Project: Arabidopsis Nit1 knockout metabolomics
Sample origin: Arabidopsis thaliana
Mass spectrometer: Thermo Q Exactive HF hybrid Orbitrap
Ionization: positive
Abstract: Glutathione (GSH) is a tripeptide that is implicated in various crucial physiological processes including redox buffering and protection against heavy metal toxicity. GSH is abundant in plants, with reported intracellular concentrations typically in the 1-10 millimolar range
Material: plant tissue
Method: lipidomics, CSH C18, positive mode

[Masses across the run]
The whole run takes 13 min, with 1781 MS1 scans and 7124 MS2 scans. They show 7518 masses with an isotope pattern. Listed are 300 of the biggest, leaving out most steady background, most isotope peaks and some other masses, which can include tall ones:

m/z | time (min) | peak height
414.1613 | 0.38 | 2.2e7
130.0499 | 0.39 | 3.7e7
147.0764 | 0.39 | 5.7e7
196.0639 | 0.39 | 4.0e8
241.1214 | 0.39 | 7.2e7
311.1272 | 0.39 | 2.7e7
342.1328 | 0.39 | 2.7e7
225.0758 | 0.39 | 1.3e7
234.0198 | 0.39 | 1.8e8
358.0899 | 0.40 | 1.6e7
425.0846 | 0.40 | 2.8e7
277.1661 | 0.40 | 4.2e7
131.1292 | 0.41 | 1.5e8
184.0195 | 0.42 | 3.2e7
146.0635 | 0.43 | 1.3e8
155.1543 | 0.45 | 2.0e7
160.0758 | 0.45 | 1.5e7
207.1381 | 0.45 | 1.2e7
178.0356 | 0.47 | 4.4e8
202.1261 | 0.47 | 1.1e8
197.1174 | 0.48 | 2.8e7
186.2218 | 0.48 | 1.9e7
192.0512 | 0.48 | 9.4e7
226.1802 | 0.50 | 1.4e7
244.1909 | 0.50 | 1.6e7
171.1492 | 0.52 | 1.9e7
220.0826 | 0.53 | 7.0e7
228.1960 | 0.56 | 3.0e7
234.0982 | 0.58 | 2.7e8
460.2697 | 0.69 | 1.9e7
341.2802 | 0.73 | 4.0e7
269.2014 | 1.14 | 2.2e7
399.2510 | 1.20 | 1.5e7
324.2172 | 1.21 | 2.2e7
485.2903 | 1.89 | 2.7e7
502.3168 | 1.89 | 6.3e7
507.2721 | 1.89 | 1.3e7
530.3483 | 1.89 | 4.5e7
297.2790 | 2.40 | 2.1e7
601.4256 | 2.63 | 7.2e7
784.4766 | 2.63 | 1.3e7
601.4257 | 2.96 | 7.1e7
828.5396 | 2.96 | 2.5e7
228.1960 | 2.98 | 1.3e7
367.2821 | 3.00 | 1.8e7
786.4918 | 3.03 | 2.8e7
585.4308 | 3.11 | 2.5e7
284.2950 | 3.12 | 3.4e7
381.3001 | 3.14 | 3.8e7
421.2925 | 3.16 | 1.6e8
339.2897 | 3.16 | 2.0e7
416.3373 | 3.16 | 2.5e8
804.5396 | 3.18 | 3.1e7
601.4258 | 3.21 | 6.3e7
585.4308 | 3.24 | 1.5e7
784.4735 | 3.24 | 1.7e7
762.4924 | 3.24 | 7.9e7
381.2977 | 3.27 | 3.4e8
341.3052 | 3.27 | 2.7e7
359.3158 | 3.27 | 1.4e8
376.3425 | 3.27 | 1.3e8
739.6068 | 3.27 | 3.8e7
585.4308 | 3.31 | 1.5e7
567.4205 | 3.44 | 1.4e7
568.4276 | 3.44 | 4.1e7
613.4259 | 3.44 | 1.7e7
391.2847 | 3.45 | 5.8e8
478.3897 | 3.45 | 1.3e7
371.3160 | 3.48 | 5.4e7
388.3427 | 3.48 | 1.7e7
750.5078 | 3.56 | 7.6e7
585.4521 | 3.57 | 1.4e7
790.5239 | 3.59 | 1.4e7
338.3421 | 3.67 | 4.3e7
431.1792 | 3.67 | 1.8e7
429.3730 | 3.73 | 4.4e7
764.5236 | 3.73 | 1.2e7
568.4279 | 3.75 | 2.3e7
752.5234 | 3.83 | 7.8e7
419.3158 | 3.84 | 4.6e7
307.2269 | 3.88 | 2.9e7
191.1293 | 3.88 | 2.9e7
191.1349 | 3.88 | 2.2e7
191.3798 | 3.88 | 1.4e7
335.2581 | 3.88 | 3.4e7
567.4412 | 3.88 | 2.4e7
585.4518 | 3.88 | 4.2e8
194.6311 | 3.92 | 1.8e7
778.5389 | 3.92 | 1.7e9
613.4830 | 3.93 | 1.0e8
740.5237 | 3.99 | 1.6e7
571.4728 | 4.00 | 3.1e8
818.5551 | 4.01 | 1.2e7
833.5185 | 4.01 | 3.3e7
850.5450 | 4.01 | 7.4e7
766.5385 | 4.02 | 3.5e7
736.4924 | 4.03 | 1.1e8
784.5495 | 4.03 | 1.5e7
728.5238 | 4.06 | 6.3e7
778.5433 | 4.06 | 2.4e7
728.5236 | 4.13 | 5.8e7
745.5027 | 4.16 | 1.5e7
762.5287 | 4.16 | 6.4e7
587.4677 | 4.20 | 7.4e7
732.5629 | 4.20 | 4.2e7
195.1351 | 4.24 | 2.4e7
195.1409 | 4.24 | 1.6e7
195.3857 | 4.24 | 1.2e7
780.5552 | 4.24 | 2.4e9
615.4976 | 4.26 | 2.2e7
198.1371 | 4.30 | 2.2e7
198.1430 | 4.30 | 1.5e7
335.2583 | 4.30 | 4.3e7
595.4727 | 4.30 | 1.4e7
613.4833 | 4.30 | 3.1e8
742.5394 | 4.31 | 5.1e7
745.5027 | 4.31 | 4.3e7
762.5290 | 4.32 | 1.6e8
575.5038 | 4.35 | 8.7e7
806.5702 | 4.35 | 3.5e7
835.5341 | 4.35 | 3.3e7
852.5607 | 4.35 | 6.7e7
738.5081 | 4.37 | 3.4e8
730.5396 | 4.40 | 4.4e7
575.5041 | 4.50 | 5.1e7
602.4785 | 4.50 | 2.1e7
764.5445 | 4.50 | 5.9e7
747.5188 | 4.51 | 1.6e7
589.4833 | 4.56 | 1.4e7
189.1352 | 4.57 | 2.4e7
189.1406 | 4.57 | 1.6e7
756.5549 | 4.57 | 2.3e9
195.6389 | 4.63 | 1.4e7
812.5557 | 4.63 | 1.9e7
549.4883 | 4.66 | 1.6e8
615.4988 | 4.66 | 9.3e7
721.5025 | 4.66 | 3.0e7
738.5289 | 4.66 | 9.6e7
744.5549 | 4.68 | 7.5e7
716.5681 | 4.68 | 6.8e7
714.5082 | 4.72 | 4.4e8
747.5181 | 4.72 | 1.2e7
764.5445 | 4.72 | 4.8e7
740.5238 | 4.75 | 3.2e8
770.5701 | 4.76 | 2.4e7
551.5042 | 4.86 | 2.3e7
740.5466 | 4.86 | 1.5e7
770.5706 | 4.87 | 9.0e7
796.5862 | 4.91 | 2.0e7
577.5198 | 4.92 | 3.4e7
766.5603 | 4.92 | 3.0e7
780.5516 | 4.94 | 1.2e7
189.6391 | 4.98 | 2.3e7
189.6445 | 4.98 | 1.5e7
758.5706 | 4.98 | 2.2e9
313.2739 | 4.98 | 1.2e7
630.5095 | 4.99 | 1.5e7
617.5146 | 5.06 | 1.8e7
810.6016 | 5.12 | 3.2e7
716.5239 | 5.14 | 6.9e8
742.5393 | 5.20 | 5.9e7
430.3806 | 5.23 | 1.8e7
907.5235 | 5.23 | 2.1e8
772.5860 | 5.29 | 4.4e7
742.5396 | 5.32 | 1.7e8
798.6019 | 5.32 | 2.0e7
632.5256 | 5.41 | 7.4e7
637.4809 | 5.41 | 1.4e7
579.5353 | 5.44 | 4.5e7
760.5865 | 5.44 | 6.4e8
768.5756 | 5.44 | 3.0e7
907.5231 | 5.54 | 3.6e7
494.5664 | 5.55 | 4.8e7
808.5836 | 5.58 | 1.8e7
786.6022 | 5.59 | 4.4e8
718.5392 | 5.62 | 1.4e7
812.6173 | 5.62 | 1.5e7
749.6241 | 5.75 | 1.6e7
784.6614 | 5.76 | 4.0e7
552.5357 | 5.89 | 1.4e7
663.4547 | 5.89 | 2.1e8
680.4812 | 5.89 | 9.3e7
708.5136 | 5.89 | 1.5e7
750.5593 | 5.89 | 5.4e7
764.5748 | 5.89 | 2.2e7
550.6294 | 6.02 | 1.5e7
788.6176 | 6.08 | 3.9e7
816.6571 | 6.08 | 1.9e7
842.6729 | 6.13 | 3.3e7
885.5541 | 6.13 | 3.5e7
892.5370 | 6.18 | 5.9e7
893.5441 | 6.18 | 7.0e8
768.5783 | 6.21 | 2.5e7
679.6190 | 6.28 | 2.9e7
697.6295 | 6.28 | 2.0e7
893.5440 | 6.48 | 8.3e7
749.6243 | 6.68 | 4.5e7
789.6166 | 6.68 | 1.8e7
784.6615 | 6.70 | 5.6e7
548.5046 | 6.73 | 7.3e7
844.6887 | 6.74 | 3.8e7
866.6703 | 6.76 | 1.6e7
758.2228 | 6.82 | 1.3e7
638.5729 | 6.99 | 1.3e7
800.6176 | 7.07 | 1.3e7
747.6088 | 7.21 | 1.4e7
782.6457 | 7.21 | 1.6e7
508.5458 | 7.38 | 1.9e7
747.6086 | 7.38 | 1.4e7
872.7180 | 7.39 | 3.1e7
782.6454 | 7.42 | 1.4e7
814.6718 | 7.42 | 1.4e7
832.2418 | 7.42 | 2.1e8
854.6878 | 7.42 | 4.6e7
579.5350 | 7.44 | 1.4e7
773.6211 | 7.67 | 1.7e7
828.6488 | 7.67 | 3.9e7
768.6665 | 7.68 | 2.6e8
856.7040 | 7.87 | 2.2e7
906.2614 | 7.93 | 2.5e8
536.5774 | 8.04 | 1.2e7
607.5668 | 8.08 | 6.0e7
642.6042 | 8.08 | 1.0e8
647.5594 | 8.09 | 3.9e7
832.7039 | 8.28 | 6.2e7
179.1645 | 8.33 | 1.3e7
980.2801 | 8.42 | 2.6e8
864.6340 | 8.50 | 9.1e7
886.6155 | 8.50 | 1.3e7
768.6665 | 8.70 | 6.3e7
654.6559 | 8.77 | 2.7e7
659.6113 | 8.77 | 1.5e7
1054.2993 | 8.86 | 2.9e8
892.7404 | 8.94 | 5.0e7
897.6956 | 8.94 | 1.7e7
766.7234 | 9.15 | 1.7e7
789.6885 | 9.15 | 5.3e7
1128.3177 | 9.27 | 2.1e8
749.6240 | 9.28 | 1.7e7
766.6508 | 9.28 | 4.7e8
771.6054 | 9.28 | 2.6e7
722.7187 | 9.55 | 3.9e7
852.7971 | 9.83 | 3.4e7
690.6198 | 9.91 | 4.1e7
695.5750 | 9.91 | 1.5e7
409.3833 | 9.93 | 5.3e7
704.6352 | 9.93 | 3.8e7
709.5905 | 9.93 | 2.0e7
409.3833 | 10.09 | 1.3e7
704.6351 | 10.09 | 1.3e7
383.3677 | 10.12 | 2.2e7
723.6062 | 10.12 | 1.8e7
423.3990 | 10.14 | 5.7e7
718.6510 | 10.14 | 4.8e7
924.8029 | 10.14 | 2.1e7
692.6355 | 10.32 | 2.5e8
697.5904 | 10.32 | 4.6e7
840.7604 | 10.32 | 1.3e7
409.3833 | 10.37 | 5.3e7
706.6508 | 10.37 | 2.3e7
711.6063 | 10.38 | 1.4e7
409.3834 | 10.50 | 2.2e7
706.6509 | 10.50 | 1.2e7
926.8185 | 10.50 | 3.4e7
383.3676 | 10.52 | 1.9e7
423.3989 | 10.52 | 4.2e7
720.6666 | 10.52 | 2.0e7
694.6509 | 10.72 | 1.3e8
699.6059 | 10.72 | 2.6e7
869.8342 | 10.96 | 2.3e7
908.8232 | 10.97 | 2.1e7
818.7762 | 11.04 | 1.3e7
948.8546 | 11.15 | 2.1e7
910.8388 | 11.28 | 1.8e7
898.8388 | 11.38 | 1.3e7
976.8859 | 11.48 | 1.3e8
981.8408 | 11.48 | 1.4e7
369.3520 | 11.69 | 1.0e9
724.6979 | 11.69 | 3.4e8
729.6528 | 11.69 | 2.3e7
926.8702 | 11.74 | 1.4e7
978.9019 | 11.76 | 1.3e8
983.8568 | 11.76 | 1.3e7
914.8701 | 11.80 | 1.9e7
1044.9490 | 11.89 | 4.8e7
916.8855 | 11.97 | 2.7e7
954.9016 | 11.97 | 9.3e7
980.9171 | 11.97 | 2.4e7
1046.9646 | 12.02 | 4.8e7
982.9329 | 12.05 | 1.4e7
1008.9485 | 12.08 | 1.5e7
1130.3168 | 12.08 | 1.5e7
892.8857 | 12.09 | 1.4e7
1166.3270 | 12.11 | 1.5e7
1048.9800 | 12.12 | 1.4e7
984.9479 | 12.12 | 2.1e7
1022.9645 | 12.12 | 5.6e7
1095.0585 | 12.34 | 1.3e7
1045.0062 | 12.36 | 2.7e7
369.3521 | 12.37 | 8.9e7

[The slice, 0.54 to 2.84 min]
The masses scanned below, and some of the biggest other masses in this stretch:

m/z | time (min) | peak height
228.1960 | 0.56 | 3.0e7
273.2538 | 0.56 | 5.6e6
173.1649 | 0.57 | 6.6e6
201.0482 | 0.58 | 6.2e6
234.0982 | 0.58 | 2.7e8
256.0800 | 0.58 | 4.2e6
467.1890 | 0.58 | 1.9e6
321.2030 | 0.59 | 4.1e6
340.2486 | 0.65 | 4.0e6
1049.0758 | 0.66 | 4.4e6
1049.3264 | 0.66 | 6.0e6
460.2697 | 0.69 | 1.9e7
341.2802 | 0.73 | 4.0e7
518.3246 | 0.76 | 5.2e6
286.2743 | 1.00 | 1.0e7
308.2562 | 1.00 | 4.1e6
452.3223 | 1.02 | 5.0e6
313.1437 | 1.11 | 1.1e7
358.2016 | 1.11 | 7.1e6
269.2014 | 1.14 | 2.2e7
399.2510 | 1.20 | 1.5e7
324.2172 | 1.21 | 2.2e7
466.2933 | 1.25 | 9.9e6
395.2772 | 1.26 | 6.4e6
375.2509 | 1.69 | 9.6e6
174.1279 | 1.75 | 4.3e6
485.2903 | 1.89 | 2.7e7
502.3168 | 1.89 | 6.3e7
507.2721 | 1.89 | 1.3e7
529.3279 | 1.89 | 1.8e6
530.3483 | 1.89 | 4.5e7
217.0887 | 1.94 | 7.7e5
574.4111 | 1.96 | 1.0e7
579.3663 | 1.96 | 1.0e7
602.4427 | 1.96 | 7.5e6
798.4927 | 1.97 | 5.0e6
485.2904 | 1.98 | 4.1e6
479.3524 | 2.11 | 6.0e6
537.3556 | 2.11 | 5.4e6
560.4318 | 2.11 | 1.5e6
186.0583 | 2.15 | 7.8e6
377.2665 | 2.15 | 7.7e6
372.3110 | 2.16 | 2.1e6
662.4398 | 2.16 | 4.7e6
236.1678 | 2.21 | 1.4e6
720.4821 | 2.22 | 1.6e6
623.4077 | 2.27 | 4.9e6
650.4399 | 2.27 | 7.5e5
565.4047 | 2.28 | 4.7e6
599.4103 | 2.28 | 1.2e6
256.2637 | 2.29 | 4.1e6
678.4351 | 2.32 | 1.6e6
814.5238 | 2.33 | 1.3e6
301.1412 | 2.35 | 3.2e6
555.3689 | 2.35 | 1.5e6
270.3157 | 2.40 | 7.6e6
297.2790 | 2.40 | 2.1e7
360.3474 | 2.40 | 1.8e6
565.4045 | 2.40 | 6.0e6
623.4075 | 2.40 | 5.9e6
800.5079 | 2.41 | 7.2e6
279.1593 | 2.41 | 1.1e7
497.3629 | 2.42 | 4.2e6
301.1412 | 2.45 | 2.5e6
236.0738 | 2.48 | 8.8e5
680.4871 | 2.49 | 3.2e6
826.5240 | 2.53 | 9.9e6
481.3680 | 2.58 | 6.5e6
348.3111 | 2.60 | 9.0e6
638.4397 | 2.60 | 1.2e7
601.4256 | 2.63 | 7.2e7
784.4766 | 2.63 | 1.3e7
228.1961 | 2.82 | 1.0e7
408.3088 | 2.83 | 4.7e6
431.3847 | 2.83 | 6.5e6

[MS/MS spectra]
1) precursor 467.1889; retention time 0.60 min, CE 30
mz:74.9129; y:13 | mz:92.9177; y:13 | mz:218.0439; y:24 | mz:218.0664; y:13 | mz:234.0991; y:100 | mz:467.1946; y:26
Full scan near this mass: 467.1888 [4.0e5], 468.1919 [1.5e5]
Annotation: Possibly a dimer of the ion at 234.0991. Formula: undetermined. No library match.

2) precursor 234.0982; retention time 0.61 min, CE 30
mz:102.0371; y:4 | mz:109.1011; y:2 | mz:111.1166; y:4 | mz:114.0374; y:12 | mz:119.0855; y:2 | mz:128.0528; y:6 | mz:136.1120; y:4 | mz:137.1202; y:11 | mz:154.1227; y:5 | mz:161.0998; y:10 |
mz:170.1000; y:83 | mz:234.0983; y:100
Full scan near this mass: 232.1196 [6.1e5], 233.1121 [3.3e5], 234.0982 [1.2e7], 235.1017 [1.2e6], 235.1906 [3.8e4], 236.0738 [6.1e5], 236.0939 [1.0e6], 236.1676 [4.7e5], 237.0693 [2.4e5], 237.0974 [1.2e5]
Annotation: Level 2: 1-isothiocyanato-8-methanesulfinyloctane | C10H19NOS2 | [M+H]+ | CS(=O)CCCCCCCCN=C=S.
Peak formulas, by exact mass:
- 234.0983: precursor
- 170.1000: C9H16NS+ (*CCCCCCCCN=C=S)
- 161.0998: C8H17OS+ (*CCCCCCCS(C)=O)
- 136.1120: C9H14N+
- 128.0528: C6H10NS+ (*CCCCCN=C=S)
- 119.0855: C9H11+
- 114.0374: C5H8NS+ (*CCCCN=C=S)

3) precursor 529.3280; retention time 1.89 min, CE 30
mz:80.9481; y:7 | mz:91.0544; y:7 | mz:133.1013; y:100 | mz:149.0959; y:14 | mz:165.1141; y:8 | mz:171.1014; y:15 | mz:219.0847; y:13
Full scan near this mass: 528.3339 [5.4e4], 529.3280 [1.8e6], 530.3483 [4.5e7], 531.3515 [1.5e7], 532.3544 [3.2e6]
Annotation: By mass alone: 171.1014 C9H15O3+, 165.1141 C8H13N4+, 149.0959 C10H13O+, 133.1013 C10H13+, 91.0544 C7H7+. Formula: undetermined. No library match.

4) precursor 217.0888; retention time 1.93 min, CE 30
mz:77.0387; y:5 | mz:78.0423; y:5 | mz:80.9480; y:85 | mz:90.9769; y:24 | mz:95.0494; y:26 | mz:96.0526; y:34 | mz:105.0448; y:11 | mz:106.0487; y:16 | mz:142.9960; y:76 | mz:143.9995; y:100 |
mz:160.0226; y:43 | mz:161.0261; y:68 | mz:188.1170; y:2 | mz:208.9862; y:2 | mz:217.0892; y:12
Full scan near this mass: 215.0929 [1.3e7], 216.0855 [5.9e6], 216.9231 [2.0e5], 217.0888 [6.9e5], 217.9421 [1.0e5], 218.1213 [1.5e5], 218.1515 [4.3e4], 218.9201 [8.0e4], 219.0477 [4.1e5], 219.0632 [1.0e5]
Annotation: Mass differences fit C4H8 to 161.0261. By mass alone: 95.0494 C6H7O+. Formula: undetermined. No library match.

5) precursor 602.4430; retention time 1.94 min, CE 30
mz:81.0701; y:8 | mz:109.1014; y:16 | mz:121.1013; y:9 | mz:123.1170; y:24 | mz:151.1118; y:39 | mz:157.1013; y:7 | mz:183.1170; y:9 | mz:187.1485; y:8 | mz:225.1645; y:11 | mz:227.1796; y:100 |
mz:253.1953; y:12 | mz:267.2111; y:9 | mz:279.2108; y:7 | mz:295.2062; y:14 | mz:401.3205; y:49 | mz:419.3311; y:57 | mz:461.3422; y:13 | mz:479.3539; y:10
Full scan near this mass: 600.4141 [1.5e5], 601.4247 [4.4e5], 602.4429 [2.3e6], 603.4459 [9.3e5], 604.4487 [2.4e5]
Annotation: By mass alone: 157.1013 C12H13+, 151.1118 C10H15O+, 123.1170 C9H15+, 109.1014 C8H13+, 81.0701 C6H9+. Formula: undetermined. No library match.

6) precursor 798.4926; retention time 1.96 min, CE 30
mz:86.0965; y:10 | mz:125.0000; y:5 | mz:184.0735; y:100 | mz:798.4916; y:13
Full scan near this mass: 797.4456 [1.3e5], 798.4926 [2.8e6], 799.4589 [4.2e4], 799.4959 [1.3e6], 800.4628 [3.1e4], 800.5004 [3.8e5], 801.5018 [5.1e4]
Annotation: Best ion formula, uncertain: C42H73NO11P+. Confidence 0.70.
Peak formulas, by exact mass:
- 798.4916: precursor
- 184.0735: C5H15NO4P+
- 125.0000: C2H6O4P+
- 86.0965: C5H12N+

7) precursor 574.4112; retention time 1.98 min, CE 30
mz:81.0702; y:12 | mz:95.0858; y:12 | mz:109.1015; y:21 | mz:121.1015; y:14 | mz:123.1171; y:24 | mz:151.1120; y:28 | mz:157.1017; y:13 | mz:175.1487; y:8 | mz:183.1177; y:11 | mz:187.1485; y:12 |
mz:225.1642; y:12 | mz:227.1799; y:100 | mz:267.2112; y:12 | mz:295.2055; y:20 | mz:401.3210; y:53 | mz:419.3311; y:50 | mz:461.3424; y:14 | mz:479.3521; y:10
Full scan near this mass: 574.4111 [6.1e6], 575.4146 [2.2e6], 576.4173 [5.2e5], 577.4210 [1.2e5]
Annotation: C34H56NO6+; most likely C34H52O6 as [M+NH4]+. No structure assigned. Confidence 0.90.
Peak formulas, by exact mass:
- 479.3521: C32H47O3+
- 461.3424: C32H45O2+
- 295.2055: C21H27O+
- 267.2112: C20H27+
- 227.1799: C17H23+
- 225.1642: C17H21+
- 187.1485: C14H19+
- 183.1177: C14H15+
- 175.1487: C13H19+
- 157.1017: C12H13+
- 151.1120: C10H15O+
- 123.1171: C9H15+
- 109.1015: C8H13+
- 95.0858: C7H11+
- 81.0702: C6H9+

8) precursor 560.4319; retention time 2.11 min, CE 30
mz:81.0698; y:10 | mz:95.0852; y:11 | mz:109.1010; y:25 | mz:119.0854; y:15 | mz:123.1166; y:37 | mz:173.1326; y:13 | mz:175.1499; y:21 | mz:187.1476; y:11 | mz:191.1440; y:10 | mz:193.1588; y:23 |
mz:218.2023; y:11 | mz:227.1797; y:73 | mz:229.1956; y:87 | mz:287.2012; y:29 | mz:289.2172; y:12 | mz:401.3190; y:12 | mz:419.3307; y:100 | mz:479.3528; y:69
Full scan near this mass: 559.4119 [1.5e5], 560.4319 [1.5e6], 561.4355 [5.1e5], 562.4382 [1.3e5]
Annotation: C34H58NO5+; most likely C34H54O5 as [M+NH4]+. No structure assigned. Confidence 0.95.
Peak formulas, by exact mass:
- 479.3528: C32H47O3+
- 289.2172: C19H29O2+
- 287.2012: C19H27O2+
- 229.1956: C17H25+
- 227.1797: C17H23+
- 218.2023: C16H26+•
- 193.1588: C13H21O+
- 191.1440: C13H19O+
- 187.1476: C14H19+
- 173.1326: C13H17+
- 123.1166: C9H15+
- 119.0854: C9H11+
- 109.1010: C8H13+
- 95.0852: C7H11+
- 81.0698: C6H9+

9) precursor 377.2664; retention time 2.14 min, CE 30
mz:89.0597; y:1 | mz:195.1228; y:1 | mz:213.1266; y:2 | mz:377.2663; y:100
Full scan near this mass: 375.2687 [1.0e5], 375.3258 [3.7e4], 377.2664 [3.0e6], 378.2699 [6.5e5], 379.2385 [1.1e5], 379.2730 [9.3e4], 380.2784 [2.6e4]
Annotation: The ion is C21H38NaO4+. This ion alone may not settle the call.

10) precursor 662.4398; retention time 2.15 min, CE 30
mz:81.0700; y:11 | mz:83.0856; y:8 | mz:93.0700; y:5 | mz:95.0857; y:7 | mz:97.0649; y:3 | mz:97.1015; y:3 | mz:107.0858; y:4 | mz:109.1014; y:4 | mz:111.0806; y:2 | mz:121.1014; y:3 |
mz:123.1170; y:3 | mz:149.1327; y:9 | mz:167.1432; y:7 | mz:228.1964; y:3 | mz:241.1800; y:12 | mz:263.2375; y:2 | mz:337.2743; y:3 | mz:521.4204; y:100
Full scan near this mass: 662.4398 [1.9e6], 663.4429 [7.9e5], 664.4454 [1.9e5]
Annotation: Best ion formula, uncertain: C34H65NO9P+. Confidence 0.78.
Peak formulas, by exact mass:
- 521.4204: C32H57O5+
- 241.1800: C14H25O3+
- 167.1432: C11H19O+
- 149.1327: C11H17+
- 109.1014: C8H13+
- 107.0858: C8H11+
- 95.0857: C7H11+
- 93.0700: C7H9+
- 83.0856: C6H11+
- 81.0700: C6H9+

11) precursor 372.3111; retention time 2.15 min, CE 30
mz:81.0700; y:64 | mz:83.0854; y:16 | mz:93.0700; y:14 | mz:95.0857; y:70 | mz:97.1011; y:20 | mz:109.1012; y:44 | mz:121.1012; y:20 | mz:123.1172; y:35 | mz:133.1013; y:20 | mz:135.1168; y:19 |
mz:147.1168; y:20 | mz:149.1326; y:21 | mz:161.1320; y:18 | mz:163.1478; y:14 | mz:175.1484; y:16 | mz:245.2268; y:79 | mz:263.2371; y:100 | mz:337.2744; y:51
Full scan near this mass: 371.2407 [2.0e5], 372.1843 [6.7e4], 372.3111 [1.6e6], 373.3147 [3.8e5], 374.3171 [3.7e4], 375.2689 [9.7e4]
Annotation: [M+NH4]+ of MG 18:2, C21H38O4; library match, given at the level the spectrum supports.
Peak formulas, by exact mass:
- 337.2744: C21H37O3+
- 263.2371: C18H31O+
- 245.2268: C18H29+
- 175.1484: C13H19+
- 163.1478: C12H19+
- 161.1320: C12H17+
- 149.1326: C11H17+
- 147.1168: C11H15+
- 135.1168: C10H15+
- 133.1013: C10H13+
- 123.1172: C9H15+
- 109.1012: C8H13+
- 97.1011: C7H13+
- 95.0857: C7H11+
- 93.0700: C7H9+
- 83.0854: C6H11+
- 81.0700: C6H9+

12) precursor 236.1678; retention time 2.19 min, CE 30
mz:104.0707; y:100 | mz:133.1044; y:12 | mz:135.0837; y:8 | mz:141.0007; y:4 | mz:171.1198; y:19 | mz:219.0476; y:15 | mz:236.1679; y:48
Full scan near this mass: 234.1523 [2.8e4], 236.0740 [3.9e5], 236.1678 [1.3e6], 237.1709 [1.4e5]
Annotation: Tentative formulas, best first: C11H26NO2S+, score 0.70. The first would be C11H25NO2S as [M+H]+. Under C11H26NO2S+: fragment formulas: 171.1198 C10H19S+, 135.0837 C6H15OS+, 133.1044 C7H17S+, 104.0707 C4H10NO2+. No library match.

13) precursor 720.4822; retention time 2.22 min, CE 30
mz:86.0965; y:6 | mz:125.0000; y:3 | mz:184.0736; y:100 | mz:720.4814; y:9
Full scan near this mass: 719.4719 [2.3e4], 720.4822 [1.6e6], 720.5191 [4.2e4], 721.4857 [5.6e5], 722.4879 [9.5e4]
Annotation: Best ion formula, uncertain: C37H71NO10P+. Confidence 0.75.
Peak formulas, by exact mass:
- 720.4814: precursor
- 184.0736: C5H15NO4P+
- 86.0965: C5H12N+

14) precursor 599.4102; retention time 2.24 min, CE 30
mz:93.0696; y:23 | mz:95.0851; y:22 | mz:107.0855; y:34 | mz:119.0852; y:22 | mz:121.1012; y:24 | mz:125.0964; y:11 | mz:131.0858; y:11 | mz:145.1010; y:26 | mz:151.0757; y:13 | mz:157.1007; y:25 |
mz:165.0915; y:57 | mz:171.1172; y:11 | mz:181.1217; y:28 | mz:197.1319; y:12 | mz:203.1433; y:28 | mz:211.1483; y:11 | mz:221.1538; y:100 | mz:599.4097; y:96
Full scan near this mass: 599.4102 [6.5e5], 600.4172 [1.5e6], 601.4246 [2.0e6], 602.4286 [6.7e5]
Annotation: By mass alone: 171.1172 C13H15+, 165.0915 C10H13O2+, 151.0757 C9H11O2+, 145.1010 C11H13+, 131.0858 C10H11+, 125.0964 C8H13O+, 119.0852 C9H11+, 107.0855 C8H11+, 93.0696 C7H9+. Formula: undetermined. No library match.

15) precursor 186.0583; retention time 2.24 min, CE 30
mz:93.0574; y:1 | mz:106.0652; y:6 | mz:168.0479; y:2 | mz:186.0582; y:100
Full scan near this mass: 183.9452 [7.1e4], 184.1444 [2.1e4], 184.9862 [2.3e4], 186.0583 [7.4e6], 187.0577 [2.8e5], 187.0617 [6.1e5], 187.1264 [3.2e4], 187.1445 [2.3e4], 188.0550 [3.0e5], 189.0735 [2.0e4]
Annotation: Best ion formula, uncertain: C8H12NO2S+. The call may need more than this one scan. Confidence 0.73.
Peak formulas, by exact mass:
- 186.0582: precursor
- 168.0479: C8H10NOS+
- 106.0652: C7H8N+
- 93.0574: C6H7N+•

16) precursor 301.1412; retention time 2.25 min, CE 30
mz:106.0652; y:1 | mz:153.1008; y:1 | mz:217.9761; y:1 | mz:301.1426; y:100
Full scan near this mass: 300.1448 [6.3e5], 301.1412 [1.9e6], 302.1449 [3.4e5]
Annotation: The ion is C16H22NaO4+. This ion alone may not settle the call.

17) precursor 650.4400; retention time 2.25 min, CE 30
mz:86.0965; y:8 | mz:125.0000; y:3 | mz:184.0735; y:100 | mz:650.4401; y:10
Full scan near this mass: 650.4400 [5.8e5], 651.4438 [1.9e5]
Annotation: A weak lead: PC 25:1;O, C33H65NO9P, [M]+. Confidence 0.70.
Peak formulas, by exact mass:
- 650.4401: precursor
- 184.0735: C5H15NO4P+
- 86.0965: C5H12N+

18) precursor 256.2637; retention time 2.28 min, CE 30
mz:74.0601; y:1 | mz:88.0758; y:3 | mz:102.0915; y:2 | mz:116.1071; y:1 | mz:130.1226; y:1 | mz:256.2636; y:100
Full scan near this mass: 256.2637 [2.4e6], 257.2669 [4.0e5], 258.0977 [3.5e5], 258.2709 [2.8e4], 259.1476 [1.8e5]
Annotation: Likely Palmitamide, CCCCCCCCCCCCCCCC(N)=O or a close isomer (C16H33NO, [M+H]+). Confidence 0.76.
Peak formulas, by exact mass:
- 256.2636: precursor
- 130.1226: C7H16NO+
- 116.1071: C6H14NO+
- 102.0915: C5H12NO+
- 88.0758: C4H10NO+
- 74.0601: C3H8NO+

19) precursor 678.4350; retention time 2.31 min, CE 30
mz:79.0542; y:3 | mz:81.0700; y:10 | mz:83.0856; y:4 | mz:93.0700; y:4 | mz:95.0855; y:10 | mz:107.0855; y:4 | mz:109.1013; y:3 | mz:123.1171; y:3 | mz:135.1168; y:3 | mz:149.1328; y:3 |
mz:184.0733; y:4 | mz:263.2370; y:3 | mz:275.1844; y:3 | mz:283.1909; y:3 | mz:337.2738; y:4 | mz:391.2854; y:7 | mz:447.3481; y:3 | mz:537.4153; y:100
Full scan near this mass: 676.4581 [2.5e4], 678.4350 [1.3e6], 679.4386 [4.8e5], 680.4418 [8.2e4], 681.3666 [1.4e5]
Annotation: Best ion formula, uncertain: C34H65NO10P+. Confidence 0.80.
Peak formulas, by exact mass:
- 537.4153: C32H57O6+
- 391.2854: C24H39O4+
- 95.0855: C7H11+
- 93.0700: C7H9+
- 81.0700: C6H9+

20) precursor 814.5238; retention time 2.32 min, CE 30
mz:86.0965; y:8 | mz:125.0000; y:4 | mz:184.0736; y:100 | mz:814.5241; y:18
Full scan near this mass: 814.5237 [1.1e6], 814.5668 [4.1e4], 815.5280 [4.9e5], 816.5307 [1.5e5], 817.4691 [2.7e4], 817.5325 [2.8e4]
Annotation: Best ion formula, uncertain: C43H77NO11P+. Confidence 0.68. Class: Glycerophospholipids.
Peak formulas, by exact mass:
- 814.5241: precursor
- 184.0736: C5H15NO4P+
- 125.0000: C2H6O4P+
- 86.0965: C5H12N+

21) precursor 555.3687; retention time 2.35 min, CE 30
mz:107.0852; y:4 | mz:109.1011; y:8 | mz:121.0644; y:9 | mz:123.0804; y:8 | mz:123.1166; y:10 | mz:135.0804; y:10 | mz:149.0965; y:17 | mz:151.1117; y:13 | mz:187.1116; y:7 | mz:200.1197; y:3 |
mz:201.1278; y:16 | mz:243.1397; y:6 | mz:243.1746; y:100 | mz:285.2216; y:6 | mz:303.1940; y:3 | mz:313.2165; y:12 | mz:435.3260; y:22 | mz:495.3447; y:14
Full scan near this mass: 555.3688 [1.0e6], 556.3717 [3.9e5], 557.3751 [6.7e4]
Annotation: C34H51O6+; most likely C34H50O6 as [M+H]+. No structure assigned. Confidence 0.83.
Peak formulas, by exact mass:
- 435.3260: C30H43O2+
- 313.2165: C21H29O2+
- 285.2216: C20H29O+
- 243.1746: C17H23O+
- 201.1278: C14H17O+
- 187.1116: C13H15O+
- 151.1117: C10H15O+
- 149.0965: C10H13O+
- 135.0804: C9H11O+
- 123.1166: C9H15+
- 123.0804: C8H11O+
- 121.0644: C8H9O+
- 109.1011: C8H13+

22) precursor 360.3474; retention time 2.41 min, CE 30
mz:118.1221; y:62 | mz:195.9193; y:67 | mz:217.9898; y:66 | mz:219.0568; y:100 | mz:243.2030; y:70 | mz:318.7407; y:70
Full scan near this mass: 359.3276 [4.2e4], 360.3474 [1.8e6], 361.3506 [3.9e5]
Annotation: Best ion formula, uncertain: C21H46NO3+. Some main peaks are unassigned, so the spectrum may be mixed.

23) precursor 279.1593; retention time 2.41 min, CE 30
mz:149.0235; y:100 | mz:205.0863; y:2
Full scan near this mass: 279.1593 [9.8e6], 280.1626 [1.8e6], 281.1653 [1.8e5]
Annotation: Tentatively Dibutyl phthalate, CCCCOC(=O)c1ccccc1C(=O)OCCCC or a related isomer (C16H22O4, [M+H]+). Confidence 0.61.
Peak formulas, by exact mass:
- 149.0235: C8H5O3+
Structure candidates for C16H22O4 [M+H]+, most likely first:
- Dibutyl phthalate, CCCCOC(=O)c1ccccc1C(=O)OCCCC, p=48%
- Diisobutyl phthalate, CC(C)COC(=O)c1ccccc1C(=O)OCC(C)C, p=7%
- Octyl hydrogen phthalate, CCCCCCCCOC(=O)c1ccccc1C(=O)O, p=6%
- Butyl isobutyl phthalate, CCCCOC(=O)c1ccccc1C(=O)OCC(C)C, p=3%
- not listed, p=36%

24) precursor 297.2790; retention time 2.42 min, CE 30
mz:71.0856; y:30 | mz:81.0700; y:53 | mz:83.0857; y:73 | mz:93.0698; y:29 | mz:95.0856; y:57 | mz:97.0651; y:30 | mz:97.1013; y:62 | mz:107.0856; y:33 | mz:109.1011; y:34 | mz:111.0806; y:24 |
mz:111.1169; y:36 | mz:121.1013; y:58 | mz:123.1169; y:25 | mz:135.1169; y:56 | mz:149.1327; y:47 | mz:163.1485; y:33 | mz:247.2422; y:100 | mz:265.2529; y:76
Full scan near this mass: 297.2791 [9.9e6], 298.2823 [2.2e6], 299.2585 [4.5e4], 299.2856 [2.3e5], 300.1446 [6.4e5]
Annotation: C19H37O2+; most likely C19H36O2 as [M+H]+. No structure assigned. Confidence 0.84. Class: Fatty Acyls.
Peak formulas, by exact mass:
- 265.2529: C18H33O+
- 247.2422: C18H31+
- 163.1485: C12H19+
- 149.1327: C11H17+
- 135.1169: C10H15+
- 123.1169: C9H15+
- 111.1169: C8H15+
- 111.0806: C7H11O+
- 109.1011: C8H13+
- 107.0856: C8H11+
- 97.1013: C7H13+
- 97.0651: C6H9O+
- 95.0856: C7H11+
- 93.0698: C7H9+
- 83.0857: C6H11+
- 81.0700: C6H9+
- 71.0856: C5H11+

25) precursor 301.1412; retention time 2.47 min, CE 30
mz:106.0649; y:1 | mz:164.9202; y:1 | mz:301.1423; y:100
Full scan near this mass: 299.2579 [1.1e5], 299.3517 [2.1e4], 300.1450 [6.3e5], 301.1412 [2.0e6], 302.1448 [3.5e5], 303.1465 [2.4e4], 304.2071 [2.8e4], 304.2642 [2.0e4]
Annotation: The ion is C16H22NaO4+. This ion alone may not settle the call.

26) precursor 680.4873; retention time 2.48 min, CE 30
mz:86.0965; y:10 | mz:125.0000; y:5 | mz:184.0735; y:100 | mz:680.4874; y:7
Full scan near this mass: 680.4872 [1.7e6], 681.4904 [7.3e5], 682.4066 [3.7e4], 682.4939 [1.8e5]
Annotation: Best ion formula, uncertain: C35H71NO9P+. Confidence 0.68. Class: Glycerophospholipids.
Peak formulas, by exact mass:
- 680.4874: precursor
- 184.0735: C5H15NO4P+
- 125.0000: C2H6O4P+
- 86.0965: C5H12N+

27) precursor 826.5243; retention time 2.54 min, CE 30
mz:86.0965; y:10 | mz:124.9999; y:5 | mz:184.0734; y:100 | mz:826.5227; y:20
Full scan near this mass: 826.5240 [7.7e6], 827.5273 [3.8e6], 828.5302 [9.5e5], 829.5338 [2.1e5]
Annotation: Best ion formula, uncertain: C44H77NO11P+. This ion alone may not settle the call. Confidence 0.71.
Peak formulas, by exact mass:
- 826.5227: precursor
- 184.0734: C5H15NO4P+
- 124.9999: C2H6O4P+
- 86.0965: C5H12N+

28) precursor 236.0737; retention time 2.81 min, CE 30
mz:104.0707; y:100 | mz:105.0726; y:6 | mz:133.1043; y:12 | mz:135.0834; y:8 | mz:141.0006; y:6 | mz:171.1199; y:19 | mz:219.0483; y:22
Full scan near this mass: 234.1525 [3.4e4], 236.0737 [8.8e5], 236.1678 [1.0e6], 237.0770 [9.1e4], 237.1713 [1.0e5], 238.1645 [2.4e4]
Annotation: Best ion formula, uncertain: C12H14NO2S+. This ion alone may not settle the call. Confidence 0.61. The spectrum may be mixed.
Peak formulas, by exact mass:
- 219.0483: C12H11O2S+
- 141.0006: C6H5O2S+

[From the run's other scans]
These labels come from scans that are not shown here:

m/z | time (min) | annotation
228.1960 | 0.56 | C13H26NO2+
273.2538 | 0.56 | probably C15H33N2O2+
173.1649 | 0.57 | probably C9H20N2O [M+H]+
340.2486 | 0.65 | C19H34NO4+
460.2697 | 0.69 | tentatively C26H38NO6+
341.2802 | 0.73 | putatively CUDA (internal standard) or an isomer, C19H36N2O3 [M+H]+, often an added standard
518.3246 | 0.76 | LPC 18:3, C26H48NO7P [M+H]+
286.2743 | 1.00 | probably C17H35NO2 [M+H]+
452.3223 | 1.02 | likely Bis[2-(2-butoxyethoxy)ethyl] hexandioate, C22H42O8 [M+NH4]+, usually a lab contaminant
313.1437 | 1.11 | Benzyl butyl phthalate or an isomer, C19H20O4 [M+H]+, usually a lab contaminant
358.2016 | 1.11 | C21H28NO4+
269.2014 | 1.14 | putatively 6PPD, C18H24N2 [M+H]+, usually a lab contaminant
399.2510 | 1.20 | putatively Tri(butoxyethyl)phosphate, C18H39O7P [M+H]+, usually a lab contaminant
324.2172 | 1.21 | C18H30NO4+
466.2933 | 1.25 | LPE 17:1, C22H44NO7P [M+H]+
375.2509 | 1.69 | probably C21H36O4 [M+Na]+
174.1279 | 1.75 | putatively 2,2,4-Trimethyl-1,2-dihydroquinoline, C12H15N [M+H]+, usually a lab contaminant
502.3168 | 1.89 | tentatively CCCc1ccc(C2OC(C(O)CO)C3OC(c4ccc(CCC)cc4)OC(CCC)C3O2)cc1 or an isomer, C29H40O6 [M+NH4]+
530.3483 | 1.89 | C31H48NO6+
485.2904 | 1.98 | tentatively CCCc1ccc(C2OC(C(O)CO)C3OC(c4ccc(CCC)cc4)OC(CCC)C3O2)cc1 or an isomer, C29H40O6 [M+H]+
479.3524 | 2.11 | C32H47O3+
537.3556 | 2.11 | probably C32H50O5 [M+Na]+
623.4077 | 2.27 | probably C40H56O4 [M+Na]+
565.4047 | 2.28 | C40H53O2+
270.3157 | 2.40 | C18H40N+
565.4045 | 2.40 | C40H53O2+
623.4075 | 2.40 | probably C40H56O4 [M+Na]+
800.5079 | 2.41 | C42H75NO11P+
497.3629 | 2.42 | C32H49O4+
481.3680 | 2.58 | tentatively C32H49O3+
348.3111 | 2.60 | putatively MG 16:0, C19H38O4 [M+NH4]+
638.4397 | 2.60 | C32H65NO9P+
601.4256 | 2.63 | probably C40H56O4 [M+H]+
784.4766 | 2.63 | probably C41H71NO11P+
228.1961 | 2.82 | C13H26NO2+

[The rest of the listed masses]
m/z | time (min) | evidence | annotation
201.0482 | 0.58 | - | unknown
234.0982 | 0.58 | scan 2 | putatively 1-isothiocyanato-8-methanesulfinyloctane, C10H19NOS2 [M+H]+
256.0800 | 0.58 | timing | probably [M+Na]+ of the molecule that gives 234.0982 (putatively 1-isothiocyanato-8-methanesulfinyloctane)
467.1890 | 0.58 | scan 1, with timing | probably [2M+H]+ of the molecule that gives 234.0982 (putatively 1-isothiocyanato-8-methanesulfinyloctane)
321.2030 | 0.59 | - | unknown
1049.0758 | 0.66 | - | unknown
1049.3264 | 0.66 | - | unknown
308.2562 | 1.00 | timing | probably [M+Na]+ of the molecule that gives 286.2743 (C17H35NO2)
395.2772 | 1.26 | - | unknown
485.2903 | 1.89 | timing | probably [M+H]+ of the molecule that gives 502.3168 (C29H40O6)
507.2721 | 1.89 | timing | probably [M+Na]+ of the molecule that gives 502.3168 (C29H40O6)
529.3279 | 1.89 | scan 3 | unknown
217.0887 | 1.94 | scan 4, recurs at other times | unknown (perhaps background, or a peak's tail)
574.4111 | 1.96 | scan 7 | probably C34H52O6 [M+NH4]+
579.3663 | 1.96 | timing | probably [M+Na]+ of the molecule that gives 574.4111 (C34H52O6)
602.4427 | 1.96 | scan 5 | unknown
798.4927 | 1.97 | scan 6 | tentatively C42H73NO11P+
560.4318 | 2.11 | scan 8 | probably C34H54O5 [M+NH4]+
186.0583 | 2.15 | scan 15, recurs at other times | tentatively C8H12NO2S+ (perhaps background, or a peak's tail)
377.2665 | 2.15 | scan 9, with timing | probably [M+Na]+ of the molecule that gives 372.3110 (putatively MG 18:2)
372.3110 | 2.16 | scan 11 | putatively MG 18:2, C21H38O4 [M+NH4]+
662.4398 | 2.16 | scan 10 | tentatively C34H65NO9P+
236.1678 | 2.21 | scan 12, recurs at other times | unknown (perhaps background, or a peak's tail)
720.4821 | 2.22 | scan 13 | tentatively C37H71NO10P+
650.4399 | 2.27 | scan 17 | tentatively PC 25:1;O, C33H65NO9P [M]+
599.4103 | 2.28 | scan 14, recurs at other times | unknown (perhaps background, or a peak's tail)
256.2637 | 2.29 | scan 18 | likely Palmitamide or an isomer, C16H33NO [M+H]+, usually a lab contaminant
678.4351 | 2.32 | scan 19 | tentatively C34H65NO10P+
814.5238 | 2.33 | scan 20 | tentatively C43H77NO11P+
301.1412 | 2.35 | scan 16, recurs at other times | probably C16H22NaO4+ (perhaps background, or a peak's tail)
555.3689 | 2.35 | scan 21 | probably C34H50O6 [M+H]+
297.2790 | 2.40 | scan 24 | probably C19H36O2 [M+H]+
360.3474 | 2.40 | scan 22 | tentatively C21H46NO3+ (the spectrum may be mixed)
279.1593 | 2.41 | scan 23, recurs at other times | tentatively Dibutyl phthalate or an isomer, C16H22O4 [M+H]+, usually a lab contaminant (perhaps background, or a peak's tail)
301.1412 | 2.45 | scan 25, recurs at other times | probably C16H22NaO4+ (perhaps background, or a peak's tail)
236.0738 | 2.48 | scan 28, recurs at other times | tentatively C12H14NO2S+ (the spectrum may be mixed) (perhaps background, or a peak's tail)
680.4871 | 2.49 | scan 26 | tentatively C35H71NO9P+
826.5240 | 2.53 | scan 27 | tentatively C44H77NO11P+
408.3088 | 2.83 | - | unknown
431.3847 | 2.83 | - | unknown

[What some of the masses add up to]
- At 0.58 min, 3 masses probably come from one molecule, putatively 1-isothiocyanato-8-methanesulfinyloctane (C10H19NOS2): 234.0982 [M+H]+, 256.0800 [M+Na]+ and 467.1890 [2M+H]+.
- At 1.00 min, 2 masses probably come from one molecule, C17H35NO2: 286.2743 [M+H]+ and 308.2562 [M+Na]+.
- At 1.89 min, 3 masses probably come from one molecule, tentatively CCCc1ccc(C2OC(C(O)CO)C3OC(c4ccc(CCC)cc4)OC(CCC)C3O2)cc1 or an isomer (C29H40O6): 502.3168 [M+NH4]+, 485.2903 [M+H]+ and 507.2721 [M+Na]+.
- At 1.96 min, 2 masses probably come from one molecule, C34H52O6: 574.4111 [M+NH4]+ and 579.3663 [M+Na]+.
- At 2.16 min, 2 masses probably come from one molecule, putatively MG 18:2 (C21H38O4): 372.3110 [M+NH4]+ and 377.2665 [M+Na]+.